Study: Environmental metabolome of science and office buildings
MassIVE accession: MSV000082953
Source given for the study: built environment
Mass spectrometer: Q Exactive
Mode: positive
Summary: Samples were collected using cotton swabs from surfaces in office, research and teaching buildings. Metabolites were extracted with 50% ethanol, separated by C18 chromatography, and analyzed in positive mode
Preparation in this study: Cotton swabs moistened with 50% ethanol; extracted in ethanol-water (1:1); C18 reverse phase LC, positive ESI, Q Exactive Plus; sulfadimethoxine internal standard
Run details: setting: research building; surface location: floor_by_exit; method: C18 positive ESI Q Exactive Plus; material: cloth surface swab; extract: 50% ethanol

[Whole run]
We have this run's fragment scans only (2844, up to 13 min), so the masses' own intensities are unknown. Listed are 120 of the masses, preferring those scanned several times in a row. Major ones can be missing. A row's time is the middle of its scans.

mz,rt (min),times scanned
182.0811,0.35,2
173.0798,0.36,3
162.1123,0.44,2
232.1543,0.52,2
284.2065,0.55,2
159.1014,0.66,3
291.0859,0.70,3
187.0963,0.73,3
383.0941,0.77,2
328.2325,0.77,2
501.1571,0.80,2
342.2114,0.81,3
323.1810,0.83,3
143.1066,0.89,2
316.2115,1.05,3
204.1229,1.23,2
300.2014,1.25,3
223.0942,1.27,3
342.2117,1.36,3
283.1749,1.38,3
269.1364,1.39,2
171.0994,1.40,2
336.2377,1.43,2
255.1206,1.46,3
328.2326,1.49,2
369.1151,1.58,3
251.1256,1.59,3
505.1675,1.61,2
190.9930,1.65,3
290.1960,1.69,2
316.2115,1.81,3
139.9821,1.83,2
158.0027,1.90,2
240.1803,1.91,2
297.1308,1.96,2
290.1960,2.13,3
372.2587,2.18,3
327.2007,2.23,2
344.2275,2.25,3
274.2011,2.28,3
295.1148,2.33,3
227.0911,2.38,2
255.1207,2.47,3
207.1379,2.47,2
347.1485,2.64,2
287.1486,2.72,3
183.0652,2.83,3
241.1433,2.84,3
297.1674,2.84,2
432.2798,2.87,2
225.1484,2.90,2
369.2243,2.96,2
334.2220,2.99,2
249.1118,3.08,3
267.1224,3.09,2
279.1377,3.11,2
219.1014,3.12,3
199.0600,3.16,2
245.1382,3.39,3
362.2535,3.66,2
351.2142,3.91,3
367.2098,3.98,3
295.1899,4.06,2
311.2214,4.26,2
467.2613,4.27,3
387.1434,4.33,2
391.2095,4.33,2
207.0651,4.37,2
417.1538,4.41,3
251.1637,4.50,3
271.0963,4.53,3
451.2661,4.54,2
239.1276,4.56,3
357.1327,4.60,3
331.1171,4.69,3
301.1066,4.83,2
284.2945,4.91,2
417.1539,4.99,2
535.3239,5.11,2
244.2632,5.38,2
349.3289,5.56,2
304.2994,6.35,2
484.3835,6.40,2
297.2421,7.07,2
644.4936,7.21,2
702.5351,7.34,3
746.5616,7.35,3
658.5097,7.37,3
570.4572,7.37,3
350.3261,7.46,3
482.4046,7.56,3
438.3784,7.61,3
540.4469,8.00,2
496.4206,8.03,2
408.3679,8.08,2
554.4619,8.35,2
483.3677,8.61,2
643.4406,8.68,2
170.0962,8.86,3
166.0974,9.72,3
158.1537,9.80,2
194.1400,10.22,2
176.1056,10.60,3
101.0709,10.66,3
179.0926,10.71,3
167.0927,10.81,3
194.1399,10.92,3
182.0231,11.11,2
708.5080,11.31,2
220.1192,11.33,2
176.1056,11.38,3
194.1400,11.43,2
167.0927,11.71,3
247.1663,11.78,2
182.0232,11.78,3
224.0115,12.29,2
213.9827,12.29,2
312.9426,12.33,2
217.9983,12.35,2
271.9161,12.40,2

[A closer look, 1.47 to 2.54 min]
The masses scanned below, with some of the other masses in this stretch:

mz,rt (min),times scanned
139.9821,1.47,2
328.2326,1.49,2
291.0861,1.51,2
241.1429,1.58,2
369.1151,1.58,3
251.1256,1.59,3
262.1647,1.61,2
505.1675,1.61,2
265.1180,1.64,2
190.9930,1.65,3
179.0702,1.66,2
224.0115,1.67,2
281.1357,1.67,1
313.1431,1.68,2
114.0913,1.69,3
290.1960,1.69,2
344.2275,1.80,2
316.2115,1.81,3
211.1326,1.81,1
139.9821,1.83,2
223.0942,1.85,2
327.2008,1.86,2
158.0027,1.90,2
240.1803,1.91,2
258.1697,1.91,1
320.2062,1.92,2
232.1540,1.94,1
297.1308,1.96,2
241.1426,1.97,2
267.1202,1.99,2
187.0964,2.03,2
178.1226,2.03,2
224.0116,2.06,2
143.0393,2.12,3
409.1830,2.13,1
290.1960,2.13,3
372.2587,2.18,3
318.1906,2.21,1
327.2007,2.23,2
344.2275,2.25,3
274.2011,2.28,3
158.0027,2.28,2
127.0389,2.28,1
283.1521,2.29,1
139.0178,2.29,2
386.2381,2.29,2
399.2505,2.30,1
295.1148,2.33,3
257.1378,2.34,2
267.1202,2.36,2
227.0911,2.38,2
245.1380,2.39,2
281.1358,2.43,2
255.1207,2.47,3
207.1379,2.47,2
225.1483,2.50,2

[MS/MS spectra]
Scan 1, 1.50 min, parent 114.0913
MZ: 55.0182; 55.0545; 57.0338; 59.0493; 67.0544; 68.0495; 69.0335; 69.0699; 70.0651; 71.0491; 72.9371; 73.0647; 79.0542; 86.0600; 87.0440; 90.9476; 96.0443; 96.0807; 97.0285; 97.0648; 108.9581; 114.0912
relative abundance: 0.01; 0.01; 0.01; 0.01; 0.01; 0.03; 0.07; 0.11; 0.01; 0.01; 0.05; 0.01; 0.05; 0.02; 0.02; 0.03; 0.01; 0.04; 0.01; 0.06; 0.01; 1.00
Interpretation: Ion formula C6H12NO+; adduct and structure open. Confidence 1.00.
Annotated peaks:
  114.0912 C6H12NO+ (precursor)
  97.0648 C6H9O+ (NH3 lost)
  96.0807 C6H10N+ (H2O lost)
  86.0600 C4H8NO+ (C2H4 lost)
  79.0542 C6H7+ (H2O + NH3 lost)
  73.0647 C4H9O+ (C2H3N lost)
  71.0491 C4H7O+ (C2H5N lost)
  70.0651 C4H8N+ (C2H4O lost)
  69.0699 C5H9+ (CH3NO lost)
  69.0335 C4H5O+ (C2H7N lost)
  68.0495 C4H6N+ (C2H6O lost)
  67.0544 C5H7+ (CH5NO lost)
  59.0493 C3H7O+ (C3H5N lost)
  57.0338 C3H5O+ (C3H7N lost)
  55.0545 C4H7+ (C2H5NO lost)
  55.0182 C3H3O+ (C3H9N lost)

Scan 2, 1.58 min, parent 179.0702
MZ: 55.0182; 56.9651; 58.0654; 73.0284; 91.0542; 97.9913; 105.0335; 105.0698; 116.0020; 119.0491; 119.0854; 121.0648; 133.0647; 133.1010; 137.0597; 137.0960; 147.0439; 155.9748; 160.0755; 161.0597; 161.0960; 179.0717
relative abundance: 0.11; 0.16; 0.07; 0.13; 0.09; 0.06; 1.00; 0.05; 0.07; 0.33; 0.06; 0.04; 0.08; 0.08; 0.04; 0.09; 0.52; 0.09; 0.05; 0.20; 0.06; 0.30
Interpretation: C10H11O3+; most likely C10H10O3 as [M+H]+. No structure assigned. Confidence 0.81.
Annotated peaks:
  179.0717 C10H11O3+ (precursor)
  161.0597 C10H9O2+ (H2O lost)
  147.0439 C9H7O2+ (CH4O lost)
  133.0647 C9H9O+ (CH2O2 lost)
  121.0648 C8H9O+ (C2H2O2 lost)
  119.0491 C8H7O+ (C2H4O2 lost)
  105.0698 C8H9+ (C2H2O3 lost)
  105.0335 C7H5O+ (C3H6O2 lost)
  91.0542 C7H7+ (C3H4O3 lost)
  73.0284 C3H5O2+ (C7H6O lost)
  55.0182 C3H3O+ (C7H8O2 lost)

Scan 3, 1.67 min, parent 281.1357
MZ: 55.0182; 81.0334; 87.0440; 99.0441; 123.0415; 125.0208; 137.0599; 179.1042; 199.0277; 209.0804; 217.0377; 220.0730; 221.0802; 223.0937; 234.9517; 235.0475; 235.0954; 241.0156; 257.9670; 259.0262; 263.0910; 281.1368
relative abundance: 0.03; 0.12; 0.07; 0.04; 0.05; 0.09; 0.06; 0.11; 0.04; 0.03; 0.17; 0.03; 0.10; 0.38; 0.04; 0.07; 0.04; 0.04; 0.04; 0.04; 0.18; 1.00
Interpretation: Small ions: 99.0441 C5H7O2+, 87.0440 C4H7O2+, 81.0334 C5H5O+, 55.0182 C3H3O+. No confident formula. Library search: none.

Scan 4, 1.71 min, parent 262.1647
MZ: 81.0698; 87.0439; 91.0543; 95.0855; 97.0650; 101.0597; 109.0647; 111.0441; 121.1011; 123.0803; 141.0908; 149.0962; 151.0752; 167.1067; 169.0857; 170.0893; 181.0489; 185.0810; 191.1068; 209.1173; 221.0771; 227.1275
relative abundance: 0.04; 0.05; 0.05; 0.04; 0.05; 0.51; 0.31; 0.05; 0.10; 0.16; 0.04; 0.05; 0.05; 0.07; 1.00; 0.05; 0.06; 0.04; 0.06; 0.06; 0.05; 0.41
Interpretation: C12H24NO5+; most likely C12H20O5 as [M+NH4]+. No structure assigned. Confidence 0.95.
Annotated peaks:
  227.1275 C12H19O4+ (H2O + NH3 lost)
  209.1173 C12H17O3+ (2 H2O + NH3 lost)
  191.1068 C12H15O2+
  185.0810 C9H13O4+
  169.0857 C9H13O3+
  167.1067 C10H15O2+
  151.0752 C9H11O2+
  149.0962 C10H13O+
  123.0803 C8H11O+
  121.1011 C9H13+
  111.0441 C6H7O2+
  109.0647 C7H9O+
  101.0597 C5H9O2+ (C7H15NO3 lost)
  97.0650 C6H9O+ (C6H15NO4 lost)
  95.0855 C7H11+ (C5H13NO5 lost)
  91.0543 C7H7+
  87.0439 C4H7O2+ (C8H17NO3 lost)
  81.0698 C6H9+ (C6H15NO5 lost)

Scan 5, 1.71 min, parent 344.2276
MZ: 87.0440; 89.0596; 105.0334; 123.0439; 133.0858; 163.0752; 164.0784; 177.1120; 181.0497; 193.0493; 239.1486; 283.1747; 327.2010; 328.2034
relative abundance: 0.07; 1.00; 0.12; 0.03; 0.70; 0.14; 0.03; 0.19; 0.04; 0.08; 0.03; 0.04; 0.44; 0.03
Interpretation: Best structure, with high confidence: heptaethylene glycol, OCCOCCOCCOCCOCCOCCOCCO (C14H30O8, [M+NH4]+). Confidence 0.94. Class: Organooxygen compounds.
Possible structures for C14H30O8 [M+NH4]+ (probability):
  heptaethylene glycol, OCCOCCOCCOCCOCCOCCOCCO 0.94
  none of these 0.06
Annotated peaks:
  327.2010 C14H31O8+ (NH3 lost)
  283.1747 C12H27O7+ (*OCCOCCOCCOCCOCCOCCO)
  177.1120 C8H17O4+ (*CCOCCOCCOCCO)
  163.0752 C10H11O2+
  133.0858 C6H13O3+ (*CCOCCOCCO)
  105.0334 C7H5O+
  89.0596 C4H9O2+ (*CCOCCO)
  87.0440 C4H7O2+

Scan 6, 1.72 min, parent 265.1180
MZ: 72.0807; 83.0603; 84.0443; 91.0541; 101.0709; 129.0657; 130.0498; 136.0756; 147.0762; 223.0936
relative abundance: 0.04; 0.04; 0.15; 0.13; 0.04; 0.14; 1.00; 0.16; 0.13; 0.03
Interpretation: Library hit: Phenylacetylglutamine; C13H16N2O4; [M+H]+; NC(=O)CCC(NC(=O)Cc1ccccc1)C(=O)O. Belongs to Organic acids and derivatives > Carboxylic acids and derivatives.
Annotated peaks:
  147.0762 C5H11N2O3+ (*NC(CCC(N)=O)C(=O)O)
  136.0756 C8H10NO+ (*NC(=O)Cc1ccccc1)
  130.0498 C5H8NO3+ (*C(CCC(N)=O)C(=O)O)
  129.0657 C5H9N2O2+ (C8H8O2 lost)
  101.0709 C4H9N2O+ (C9H8O3 lost)
  91.0541 C7H7+ benzyl/tropylium
  84.0443 C4H6NO+ (C9H11NO3 lost)
  83.0603 C4H7N2+ (C9H10O4 lost)

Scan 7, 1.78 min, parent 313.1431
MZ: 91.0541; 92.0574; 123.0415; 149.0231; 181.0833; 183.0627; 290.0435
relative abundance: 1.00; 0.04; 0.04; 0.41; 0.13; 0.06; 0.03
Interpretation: Benzyl butyl phthalate, CCCCOC(=O)c1ccccc1C(=O)OCc1ccccc1 or a close isomer (C19H20O4, [M+H]+). Confidence 0.93. Class: Benzene and substituted derivatives.
Possible structures for C19H20O4 [M+H]+ (probability):
  Benzyl butyl phthalate, CCCCOC(=O)c1ccccc1C(=O)OCc1ccccc1 0.46
  none of these 0.54
Annotated peaks:
  149.0231 C8H5O3+ (C11H16O lost)
  91.0541 C7H7+

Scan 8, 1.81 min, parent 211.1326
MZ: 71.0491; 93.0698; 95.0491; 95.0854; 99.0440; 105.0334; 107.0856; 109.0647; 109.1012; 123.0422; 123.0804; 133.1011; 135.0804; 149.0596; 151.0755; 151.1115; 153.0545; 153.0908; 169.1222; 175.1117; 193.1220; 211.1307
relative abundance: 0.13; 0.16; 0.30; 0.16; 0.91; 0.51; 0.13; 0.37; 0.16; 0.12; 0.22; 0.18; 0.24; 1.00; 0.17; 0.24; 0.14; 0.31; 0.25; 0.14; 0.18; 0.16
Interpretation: Ion formula C12H19O3+; adduct and structure open. Confidence 1.00.
Annotated peaks:
  211.1307 C12H19O3+ (precursor)
  193.1220 C12H17O2+ (H2O lost)
  175.1117 C12H15O+ (2 H2O lost)
  169.1222 C10H17O2+ (C2H2O lost)
  153.0908 C9H13O2+ (C3H6O lost)
  153.0545 C8H9O3+ (C4H10 lost)
  151.1115 C10H15O+ (C2H4O2 lost)
  151.0755 C9H11O2+ (C3H8O lost)
  149.0596 C9H9O2+
  135.0804 C9H11O+ (C3H8O2 lost)
  133.1011 C10H13+ (C2H6O3 lost)
  123.0804 C8H11O+ (C4H8O2 lost)
  109.1012 C8H13+ (C4H6O3 lost)
  109.0647 C7H9O+ (C5H10O2 lost)
  107.0856 C8H11+ (C4H8O3 lost)
  105.0334 C7H5O+
  99.0440 C5H7O2+ (C7H12O lost)
  95.0854 C7H11+ (C5H8O3 lost)
  95.0491 C6H7O+ (C6H12O2 lost)
  93.0698 C7H9+ (C5H10O3 lost)
  71.0491 C4H7O+ (C8H12O2 lost)

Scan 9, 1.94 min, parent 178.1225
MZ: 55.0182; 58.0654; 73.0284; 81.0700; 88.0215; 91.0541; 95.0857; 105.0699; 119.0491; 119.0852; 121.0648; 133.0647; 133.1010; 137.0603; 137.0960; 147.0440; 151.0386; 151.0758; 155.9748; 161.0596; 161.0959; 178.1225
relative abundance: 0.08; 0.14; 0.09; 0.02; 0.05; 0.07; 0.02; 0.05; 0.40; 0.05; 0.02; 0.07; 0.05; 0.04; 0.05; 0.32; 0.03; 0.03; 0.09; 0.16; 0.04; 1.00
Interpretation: Ion formula C11H16NO+; adduct and structure open. Confidence 0.94.
Possible structures for C11H16NO [M]+ (probability):
  trimethyl(phenacyl)azanium, C[N+](C)(C)CC(=O)c1ccccc1 0.33
  none of these 0.67
Annotated peaks:
  178.1225 C11H16NO+ (precursor)
  161.0959 C11H13O+ (NH3 lost)
  137.0960 C9H13O+ (C2H3N lost)
  133.1010 C10H13+ (CH3NO lost)
  133.0647 C9H9O+ (C2H7N lost)
  121.0648 C8H9O+ (C3H7N lost)
  119.0852 C9H11+ (C2H5NO lost)
  119.0491 C8H7O+ (C3H9N lost)
  105.0699 C8H9+ (C3H7NO lost)
  95.0857 C7H11+ (C4H5NO lost)
  91.0541 C7H7+ (C4H9NO lost)
  81.0700 C6H9+ (C5H7NO lost)
  58.0654 C3H8N+ (C8H8O lost)
  55.0182 C3H3O+ (C8H13N lost)

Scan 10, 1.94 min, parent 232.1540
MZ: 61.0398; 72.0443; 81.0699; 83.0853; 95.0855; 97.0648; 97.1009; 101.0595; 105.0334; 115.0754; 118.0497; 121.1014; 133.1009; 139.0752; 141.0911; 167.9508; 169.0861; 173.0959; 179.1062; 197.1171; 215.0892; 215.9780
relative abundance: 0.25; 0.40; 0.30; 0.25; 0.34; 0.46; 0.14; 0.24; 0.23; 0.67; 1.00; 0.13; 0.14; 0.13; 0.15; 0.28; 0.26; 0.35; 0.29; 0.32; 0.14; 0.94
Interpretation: Ion formula C11H22NO4+; adduct and structure open. Confidence 0.93.
Annotated peaks:
  197.1171 C11H17O3+ (H2O + NH3 lost)
  179.1062 C11H15O2+ (2 H2O + NH3 lost)
  169.0861 C9H13O3+
  141.0911 C8H13O2+ (C3H9NO2 lost)
  139.0752 C8H11O2+
  133.1009 C10H13+
  121.1014 C9H13+
  115.0754 C6H11O2+ (C5H11NO2 lost)
  105.0334 C7H5O+
  101.0595 C5H9O2+ (C6H13NO2 lost)
  97.1009 C7H13+ (C4H9NO4 lost)
  97.0648 C6H9O+ (C5H13NO3 lost)
  95.0855 C7H11+ (C4H11NO4 lost)
  83.0853 C6H11+ (C5H11NO4 lost)
  81.0699 C6H9+ (C5H13NO4 lost)

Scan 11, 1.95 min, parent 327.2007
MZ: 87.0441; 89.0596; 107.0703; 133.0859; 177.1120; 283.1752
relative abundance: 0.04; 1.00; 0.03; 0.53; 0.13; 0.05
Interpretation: This mass peaks at the same time as that of scan 5, and together they fit one molecule, C14H30O8, as [M+NH4]+ there and [M+H]+ here. The ion is then C14H31O8+.
Annotated peaks:
  283.1752 C12H27O7+ (C2H4O lost)
  177.1120 C8H17O4+ (C6H14O4 lost)
  133.0859 C6H13O3+ (C8H18O5 lost)
  89.0596 C4H9O2+

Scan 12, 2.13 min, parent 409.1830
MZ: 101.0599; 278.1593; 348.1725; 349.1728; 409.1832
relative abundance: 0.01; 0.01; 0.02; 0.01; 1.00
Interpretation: Best ion formula, uncertain: C16H34KO9+. Another ion of the same compound would help confirm this.

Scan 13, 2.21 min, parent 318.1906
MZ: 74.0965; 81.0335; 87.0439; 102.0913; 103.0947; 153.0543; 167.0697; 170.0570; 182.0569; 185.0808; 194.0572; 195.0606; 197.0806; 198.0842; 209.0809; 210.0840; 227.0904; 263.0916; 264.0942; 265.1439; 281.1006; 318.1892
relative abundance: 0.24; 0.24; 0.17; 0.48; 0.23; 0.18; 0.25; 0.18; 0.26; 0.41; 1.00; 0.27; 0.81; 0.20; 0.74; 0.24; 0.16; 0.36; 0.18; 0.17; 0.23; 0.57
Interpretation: Ion formula C15H28NO6+; adduct and structure open. Another ion of the same compound would help confirm this.

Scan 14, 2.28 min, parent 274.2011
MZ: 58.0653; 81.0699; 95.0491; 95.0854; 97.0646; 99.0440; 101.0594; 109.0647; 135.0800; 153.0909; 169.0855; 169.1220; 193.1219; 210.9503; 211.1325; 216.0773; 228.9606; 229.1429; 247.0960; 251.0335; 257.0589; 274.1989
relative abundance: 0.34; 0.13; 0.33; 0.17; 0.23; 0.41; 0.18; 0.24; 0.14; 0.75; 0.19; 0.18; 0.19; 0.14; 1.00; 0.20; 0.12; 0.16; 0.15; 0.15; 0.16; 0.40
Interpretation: Best ion formula, uncertain: C14H28NO4+. Confidence 0.81.
Annotated peaks:
  274.1989 C14H28NO4+ (precursor)
  229.1429 C12H21O4+ (C2H7N lost)
  211.1325 C12H19O3+
  193.1219 C12H17O2+
  169.1220 C10H17O2+ (C4H11NO2 lost)
  135.0800 C9H11O+
  109.0647 C7H9O+
  101.0594 C5H9O2+ (C9H19NO2 lost)
  99.0440 C5H7O2+ (C9H21NO2 lost)
  97.0646 C6H9O+ (C8H19NO3 lost)
  95.0854 C7H11+ (C7H17NO4 lost)
  95.0491 C6H7O+
  81.0699 C6H9+ (C8H19NO4 lost)

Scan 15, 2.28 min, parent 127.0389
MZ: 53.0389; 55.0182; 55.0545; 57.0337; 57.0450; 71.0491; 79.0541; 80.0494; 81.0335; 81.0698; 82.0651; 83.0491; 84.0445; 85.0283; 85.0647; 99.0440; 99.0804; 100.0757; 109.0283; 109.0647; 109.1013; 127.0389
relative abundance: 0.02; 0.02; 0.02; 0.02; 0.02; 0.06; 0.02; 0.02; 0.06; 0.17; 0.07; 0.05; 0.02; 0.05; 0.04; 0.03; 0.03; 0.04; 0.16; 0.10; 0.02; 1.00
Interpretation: Ion formula C6H7O3+; adduct and structure open.

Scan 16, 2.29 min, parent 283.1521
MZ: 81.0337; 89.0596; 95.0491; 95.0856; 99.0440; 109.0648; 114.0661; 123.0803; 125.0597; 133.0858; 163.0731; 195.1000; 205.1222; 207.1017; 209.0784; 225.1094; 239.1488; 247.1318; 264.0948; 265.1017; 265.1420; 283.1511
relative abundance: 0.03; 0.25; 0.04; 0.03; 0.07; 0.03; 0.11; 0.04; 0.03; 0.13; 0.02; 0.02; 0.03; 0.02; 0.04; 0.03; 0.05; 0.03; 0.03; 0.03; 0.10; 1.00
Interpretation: Neutral losses: H2O to 265.1420, 2 H2O to 247.1318. Small ions: 133.0858 C6H13O3+, 125.0597 C7H9O2+, 123.0803 C8H11O+, 114.0661 C4H8N3O+, 109.0648 C7H9O+, 99.0440 C5H7O2+, 95.0856 C7H11+, 95.0491 C6H7O+, 89.0596 C4H9O2+, 81.0337 C5H5O+. No confident formula. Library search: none.

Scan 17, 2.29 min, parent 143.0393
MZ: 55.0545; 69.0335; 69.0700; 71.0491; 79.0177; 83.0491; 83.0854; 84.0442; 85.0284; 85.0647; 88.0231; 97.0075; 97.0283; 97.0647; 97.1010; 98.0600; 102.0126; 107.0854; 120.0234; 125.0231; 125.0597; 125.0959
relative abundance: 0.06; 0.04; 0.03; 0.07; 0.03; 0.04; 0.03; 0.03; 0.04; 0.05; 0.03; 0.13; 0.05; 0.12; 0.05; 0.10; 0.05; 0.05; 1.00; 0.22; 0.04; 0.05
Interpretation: Small ions: 98.0600 C5H8NO+, 97.0647 C6H9O+, 71.0491 C4H7O+, 55.0545 C4H7+. No confident formula. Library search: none.

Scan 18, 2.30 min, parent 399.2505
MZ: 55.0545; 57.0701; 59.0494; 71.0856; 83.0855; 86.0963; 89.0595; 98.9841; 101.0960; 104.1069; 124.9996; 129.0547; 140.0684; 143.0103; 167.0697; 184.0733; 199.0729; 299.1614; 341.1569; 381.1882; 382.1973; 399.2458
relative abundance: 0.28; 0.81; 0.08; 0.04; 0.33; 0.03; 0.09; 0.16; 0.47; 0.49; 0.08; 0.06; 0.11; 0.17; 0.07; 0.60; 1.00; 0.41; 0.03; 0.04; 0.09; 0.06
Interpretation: Small ions: 129.0547 C6H9O3+, 104.1069 C5H14NO+, 101.0960 C6H13O+, 89.0595 C4H9O2+, 83.0855 C6H11+, 59.0494 C3H7O+, 57.0701 C4H9+, 55.0545 C4H7+. No confident formula. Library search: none.

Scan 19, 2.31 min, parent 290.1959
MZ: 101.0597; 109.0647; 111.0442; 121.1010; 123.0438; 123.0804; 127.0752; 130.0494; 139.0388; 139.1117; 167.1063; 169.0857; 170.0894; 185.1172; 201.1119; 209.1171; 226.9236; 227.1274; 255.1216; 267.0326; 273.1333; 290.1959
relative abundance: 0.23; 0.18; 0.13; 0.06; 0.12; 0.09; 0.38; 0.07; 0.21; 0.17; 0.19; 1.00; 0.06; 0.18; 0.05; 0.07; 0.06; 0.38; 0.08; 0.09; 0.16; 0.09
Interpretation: Best ion formula, uncertain: C14H28NO5+. Confidence 0.55.
Annotated peaks:
  290.1959 C14H28NO5+ (precursor)
  227.1274 C12H19O4+
  209.1171 C12H17O3+
  201.1119 C10H17O4+ (C4H11NO lost)
  185.1172 C10H17O3+ (C4H11NO2 lost)
  139.1117 C9H15O+ (C5H13NO4 lost)
  139.0388 C7H7O3+
  127.0752 C7H11O2+ (C7H17NO3 lost)
  123.0804 C8H11O+
  123.0438 C7H7O2+
  121.1010 C9H13+
  111.0442 C6H7O2+
  109.0647 C7H9O+
  101.0597 C5H9O2+ (C9H19NO3 lost)

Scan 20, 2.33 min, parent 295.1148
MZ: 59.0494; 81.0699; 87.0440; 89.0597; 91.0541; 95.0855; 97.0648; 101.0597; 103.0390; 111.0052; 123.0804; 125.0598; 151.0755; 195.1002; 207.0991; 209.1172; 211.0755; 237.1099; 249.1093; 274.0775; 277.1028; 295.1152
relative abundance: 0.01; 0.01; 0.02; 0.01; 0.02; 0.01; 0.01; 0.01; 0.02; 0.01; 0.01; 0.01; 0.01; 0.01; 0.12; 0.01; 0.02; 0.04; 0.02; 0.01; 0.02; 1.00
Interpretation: Best ion formula, uncertain: C13H20NaO6+. Confidence 0.83.
Annotated peaks:
  295.1152 C13H20NaO6+ (precursor)
  249.1093 C12H18NaO4+ (CH2O2 lost)
  237.1099 C11H18NaO4+ (C2H2O2 lost)
  209.1172 C12H17O3+ (CH3NaO3 lost)
  207.0991 C10H16NaO3+ (C3H4O3 lost)
  151.0755 C9H11O2+ (C4H9NaO4 lost)
  125.0598 C7H9O2+ (C6H11NaO4 lost)
  123.0804 C8H11O+ (C5H9NaO5 lost)
  111.0052 C3H4NaO3+ (C10H16O3 lost)
  103.0390 C4H7O3+ (C9H13NaO3 lost)
  101.0597 C5H9O2+ (C8H11NaO4 lost)
  97.0648 C6H9O+ (C7H11NaO5 lost)
  95.0855 C7H11+
  91.0541 C7H7+
  89.0597 C4H9O2+
  87.0440 C4H7O2+
  81.0699 C6H9+
  59.0494 C3H7O+

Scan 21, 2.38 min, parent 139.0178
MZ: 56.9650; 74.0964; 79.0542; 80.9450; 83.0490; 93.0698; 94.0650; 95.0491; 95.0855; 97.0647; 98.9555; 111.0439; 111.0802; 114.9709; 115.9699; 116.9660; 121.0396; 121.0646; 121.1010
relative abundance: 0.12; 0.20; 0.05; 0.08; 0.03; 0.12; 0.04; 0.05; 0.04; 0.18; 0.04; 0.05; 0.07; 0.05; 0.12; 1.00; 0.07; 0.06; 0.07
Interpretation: No confident formula. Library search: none.

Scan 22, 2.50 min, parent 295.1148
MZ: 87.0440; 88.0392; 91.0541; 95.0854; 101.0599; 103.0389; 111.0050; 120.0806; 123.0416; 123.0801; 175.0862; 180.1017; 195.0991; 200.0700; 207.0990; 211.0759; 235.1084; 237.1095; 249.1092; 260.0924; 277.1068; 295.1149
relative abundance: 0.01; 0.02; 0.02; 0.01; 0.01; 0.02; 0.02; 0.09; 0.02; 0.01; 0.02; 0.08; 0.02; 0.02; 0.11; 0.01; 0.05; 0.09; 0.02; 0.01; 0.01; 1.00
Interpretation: Neutral losses: CH2O2 to 249.1092. Small ions: 123.0801 C8H11O+, 120.0806 C8H10N+, 103.0389 C4H7O3+, 101.0599 C5H9O2+, 95.0854 C7H11+, 91.0541 C7H7+, 88.0392 C3H6NO2+, 87.0440 C4H7O2+. No confident formula. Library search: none.

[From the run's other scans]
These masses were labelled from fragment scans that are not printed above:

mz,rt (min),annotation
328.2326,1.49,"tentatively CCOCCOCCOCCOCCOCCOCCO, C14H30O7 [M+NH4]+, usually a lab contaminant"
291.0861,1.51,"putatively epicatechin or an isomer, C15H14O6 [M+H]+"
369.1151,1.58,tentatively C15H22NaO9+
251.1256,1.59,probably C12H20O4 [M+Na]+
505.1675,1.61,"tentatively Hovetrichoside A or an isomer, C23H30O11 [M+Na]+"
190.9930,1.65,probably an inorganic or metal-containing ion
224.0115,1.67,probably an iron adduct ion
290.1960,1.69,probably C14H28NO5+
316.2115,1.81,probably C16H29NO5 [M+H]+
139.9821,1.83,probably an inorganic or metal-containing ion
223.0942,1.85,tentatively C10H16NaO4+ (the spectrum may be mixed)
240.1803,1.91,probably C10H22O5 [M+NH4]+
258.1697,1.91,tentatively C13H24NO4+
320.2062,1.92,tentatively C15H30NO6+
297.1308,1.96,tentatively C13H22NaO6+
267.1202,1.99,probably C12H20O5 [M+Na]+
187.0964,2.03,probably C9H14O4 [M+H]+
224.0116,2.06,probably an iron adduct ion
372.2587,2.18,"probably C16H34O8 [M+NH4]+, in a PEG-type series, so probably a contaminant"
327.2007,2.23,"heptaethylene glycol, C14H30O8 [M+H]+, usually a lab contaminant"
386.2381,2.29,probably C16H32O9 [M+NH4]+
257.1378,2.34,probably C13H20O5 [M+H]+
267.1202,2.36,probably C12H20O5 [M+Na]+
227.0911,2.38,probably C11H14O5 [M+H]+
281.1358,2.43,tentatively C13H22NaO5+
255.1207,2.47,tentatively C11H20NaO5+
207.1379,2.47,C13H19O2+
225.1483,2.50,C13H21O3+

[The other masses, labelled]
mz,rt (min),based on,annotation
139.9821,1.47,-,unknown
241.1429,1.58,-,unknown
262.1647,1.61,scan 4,probably C12H20O5 [M+NH4]+
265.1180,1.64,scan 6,"putatively Phenylacetylglutamine, C13H16N2O4 [M+H]+"
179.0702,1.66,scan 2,probably C10H10O3 [M+H]+
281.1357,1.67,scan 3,unknown
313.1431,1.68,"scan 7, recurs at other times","Benzyl butyl phthalate or an isomer, C19H20O4 [M+H]+, usually a lab contaminant (perhaps background, or a peak's tail)"
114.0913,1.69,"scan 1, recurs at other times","C6H12NO+ (perhaps background, or a peak's tail)"
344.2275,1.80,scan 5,"heptaethylene glycol, C14H30O8 [M+NH4]+, usually a lab contaminant"
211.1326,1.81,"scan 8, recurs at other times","C12H19O3+ (perhaps background, or a peak's tail)"
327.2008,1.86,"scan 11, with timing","probably [M+H]+ of the molecule that gives 344.2275 (heptaethylene glycol), usually a lab contaminant"
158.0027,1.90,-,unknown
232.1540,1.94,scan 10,C11H22NO4+
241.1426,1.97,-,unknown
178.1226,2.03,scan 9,C11H16NO+
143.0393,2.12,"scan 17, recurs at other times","unknown (perhaps background, or a peak's tail)"
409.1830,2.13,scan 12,tentatively C16H34KO9+
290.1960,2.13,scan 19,tentatively C14H28NO5+
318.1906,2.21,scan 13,probably C15H28NO6+
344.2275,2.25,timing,"probably [M+NH4]+ of the molecule that gives 327.2007 (heptaethylene glycol), usually a lab contaminant"
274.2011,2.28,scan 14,tentatively C14H28NO4+
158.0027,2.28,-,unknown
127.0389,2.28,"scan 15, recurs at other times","probably C6H7O3+ (perhaps background, or a peak's tail)"
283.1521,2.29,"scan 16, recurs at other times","unknown (perhaps background, or a peak's tail)"
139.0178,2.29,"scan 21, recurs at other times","unknown (perhaps background, or a peak's tail)"
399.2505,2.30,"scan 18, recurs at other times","unknown (perhaps background, or a peak's tail)"
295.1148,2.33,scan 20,tentatively C13H20NaO6+
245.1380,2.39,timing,probably [M+H]+ of the molecule that gives 267.1202 (C12H20O5)

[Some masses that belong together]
- At 1.80 min, 2 masses probably come from one molecule, heptaethylene glycol (C14H30O8), usually a lab contaminant: 344.2275 [M+NH4]+ and 327.2008 [M+H]+.
- At 2.23 min, 2 masses probably come from one molecule, heptaethylene glycol (C14H30O8), usually a lab contaminant: 327.2007 [M+H]+ and 344.2275 [M+NH4]+.
- At 2.36 min, 2 masses probably come from one molecule, C12H20O5: 267.1202 [M+Na]+ and 245.1380 [M+H]+.